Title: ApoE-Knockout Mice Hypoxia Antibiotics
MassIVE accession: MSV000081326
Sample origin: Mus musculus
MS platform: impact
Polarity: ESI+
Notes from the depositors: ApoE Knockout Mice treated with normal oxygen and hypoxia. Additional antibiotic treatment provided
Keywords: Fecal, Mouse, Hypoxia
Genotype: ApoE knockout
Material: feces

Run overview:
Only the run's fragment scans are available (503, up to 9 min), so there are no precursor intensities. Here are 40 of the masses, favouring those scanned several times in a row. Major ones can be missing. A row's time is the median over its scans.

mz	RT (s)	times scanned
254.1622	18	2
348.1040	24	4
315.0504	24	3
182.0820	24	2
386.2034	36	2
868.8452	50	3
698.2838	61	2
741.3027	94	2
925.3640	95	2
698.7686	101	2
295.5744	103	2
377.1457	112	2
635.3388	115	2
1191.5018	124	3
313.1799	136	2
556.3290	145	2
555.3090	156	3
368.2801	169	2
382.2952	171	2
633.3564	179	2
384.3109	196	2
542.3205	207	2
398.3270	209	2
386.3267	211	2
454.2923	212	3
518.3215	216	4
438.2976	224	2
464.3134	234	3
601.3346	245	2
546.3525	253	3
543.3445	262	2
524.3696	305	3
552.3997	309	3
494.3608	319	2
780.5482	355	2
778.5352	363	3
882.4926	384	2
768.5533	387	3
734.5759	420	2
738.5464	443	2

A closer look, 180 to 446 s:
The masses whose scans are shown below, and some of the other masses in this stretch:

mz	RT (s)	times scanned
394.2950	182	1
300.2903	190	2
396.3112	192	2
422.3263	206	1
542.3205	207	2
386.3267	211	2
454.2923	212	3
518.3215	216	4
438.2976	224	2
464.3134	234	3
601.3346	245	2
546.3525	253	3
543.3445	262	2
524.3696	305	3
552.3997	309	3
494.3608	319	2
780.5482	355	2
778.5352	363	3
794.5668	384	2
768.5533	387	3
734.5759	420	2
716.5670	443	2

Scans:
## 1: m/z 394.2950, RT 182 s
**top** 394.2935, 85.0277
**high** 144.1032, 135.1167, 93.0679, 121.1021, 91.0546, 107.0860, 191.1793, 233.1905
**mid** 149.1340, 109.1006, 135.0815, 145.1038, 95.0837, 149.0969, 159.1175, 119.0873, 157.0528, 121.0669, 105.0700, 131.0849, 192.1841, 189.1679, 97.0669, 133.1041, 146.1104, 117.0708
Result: [M+H]+ of CAR 16:3, C23H39NO4 (rule-based lipid annotation).
Annotated peaks:
85.0277 C4H5O2+
91.0546 C7H7+
105.0700 C8H9+
107.0860 C8H11+
109.1006 C8H13+
117.0708 C9H9+
121.1021 C9H13+
131.0849 C10H11+
135.0815 C9H11O+
135.1167 C10H15+
149.0969 C10H13O+
157.0528 C10H7NO+•
159.1175 C12H15+
191.1793 C14H23+
233.1905 C16H25O+
394.2935 precursor

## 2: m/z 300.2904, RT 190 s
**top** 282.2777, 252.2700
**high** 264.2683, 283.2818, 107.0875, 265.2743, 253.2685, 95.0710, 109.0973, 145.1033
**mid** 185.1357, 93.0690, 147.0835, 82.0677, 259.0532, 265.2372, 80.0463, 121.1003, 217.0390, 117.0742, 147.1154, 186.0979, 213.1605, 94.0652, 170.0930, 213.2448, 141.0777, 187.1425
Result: Ion formula C18H38NO2+; adduct and structure open.

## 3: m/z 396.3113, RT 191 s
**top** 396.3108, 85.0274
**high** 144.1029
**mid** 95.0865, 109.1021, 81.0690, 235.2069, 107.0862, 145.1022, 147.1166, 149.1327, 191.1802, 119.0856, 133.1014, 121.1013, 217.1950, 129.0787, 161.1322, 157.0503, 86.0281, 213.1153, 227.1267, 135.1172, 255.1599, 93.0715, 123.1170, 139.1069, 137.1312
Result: Ion formula C23H42NO4+; adduct and structure open. Likely class: Fatty Acyls.
Annotated peaks:
81.0690 C6H9+
95.0865 C7H11+
107.0862 C8H11+
109.1021 C8H13+
119.0856 C9H11+
121.1013 C9H13+
123.1170 C9H15+
133.1014 C10H13+
135.1172 C10H15+
144.1029 C7H14NO2+
145.1022 C11H13+
147.1166 C11H15+
149.1327 C11H17+
157.0503 C7H9O4+
161.1322 C12H17+
191.1802 C14H23+
217.1950 C16H25+
227.1267 C12H19O4+
235.2069 C16H27O+
255.1599 C14H23O4+
396.3108 precursor

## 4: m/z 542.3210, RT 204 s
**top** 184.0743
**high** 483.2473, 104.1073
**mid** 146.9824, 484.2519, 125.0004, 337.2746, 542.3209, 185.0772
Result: Tentative composition C26H50NNaO7P+. Likely class: Glycerophospholipids.
Annotated peaks:
104.1073 C5H14NO+
146.9824 C2H5NaO4P+
337.2746 C21H37O3+
483.2473 C23H41NaO7P+ loss of C3H9N
542.3209 precursor

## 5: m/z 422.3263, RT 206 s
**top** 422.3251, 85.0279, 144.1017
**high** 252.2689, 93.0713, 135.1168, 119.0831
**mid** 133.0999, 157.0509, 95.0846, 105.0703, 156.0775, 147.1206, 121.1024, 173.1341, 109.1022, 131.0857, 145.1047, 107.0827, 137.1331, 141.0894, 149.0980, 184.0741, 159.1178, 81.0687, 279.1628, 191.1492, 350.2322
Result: Ion formula C25H44NO4+; adduct and structure open.
Annotated peaks:
85.0279 C4H5O2+
105.0703 C8H9+
109.1022 C8H13+
131.0857 C10H11+
135.1168 C10H15+
137.1331 C10H17+
144.1017 C7H14NO2+
159.1178 C12H15+
252.2689 C17H34N+
350.2322 C20H32NO4+ loss of C5H12
422.3251 precursor

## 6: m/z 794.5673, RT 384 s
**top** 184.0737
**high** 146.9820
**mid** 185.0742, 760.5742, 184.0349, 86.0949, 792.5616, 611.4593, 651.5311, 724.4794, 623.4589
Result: Ion C45H81NO8P+, likely [M+H]+ of C45H80NO8P; structure open. Likely class: Glycerophospholipids.
Annotated peaks:
184.0737 C5H15NO4P+
651.5311 C36H76O7P+

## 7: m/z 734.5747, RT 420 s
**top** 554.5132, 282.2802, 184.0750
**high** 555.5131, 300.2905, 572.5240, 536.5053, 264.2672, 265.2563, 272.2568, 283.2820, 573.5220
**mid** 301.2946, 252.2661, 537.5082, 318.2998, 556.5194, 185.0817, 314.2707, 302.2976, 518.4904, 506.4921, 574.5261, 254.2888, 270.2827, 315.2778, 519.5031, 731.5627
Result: [M+H]+ of C40H79NO10. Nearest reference: HexCer 34:0;O4; the fit is partial. Class: hexosylceramide.
Annotated peaks:
282.2802 C18H36NO+
300.2905 C18H38NO2+
314.2707 C18H36NO3+
318.2998 C18H40NO3+
554.5132 C34H68NO4+
555.5131 C38H67O2+

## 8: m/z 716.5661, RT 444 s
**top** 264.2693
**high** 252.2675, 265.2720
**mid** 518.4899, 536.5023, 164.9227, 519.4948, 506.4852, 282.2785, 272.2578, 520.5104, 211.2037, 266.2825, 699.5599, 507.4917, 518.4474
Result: Level 3: C40H77NO9 | [M+H]+ | HexCer 34:1;O3 or isomer. Class: hexosylceramide.
Annotated peaks:
252.2675 C17H34N+
264.2693 C18H34N+
272.2578 C16H34NO2+
282.2785 C18H36NO+
520.5104 C34H66NO2+
536.5023 C34H66NO3+

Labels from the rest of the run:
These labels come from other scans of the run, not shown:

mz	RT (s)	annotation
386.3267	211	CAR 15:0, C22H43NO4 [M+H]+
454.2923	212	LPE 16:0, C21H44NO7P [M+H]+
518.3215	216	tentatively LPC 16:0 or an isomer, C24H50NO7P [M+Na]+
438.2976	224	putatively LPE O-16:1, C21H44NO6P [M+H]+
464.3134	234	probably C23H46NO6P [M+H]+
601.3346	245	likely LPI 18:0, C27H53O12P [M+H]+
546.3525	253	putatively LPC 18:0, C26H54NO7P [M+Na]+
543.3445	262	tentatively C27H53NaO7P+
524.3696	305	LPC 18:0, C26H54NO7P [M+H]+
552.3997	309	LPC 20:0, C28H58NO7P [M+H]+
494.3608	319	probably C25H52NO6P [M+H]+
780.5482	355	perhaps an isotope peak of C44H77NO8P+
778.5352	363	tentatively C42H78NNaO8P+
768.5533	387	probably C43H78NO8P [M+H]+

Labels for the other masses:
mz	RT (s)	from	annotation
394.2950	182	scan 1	CAR 16:3, C23H39NO4 [M+H]+
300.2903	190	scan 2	probably C18H38NO2+
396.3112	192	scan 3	C23H42NO4+
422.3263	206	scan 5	C25H44NO4+
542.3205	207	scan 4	tentatively C26H50NNaO7P+
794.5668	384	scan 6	probably C45H80NO8P [M+H]+
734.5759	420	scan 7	tentatively HexCer 34:0;O4 or an isomer, C40H79NO10 [M+H]+
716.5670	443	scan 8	tentatively HexCer 34:1;O3 or an isomer, C40H77NO9 [M+H]+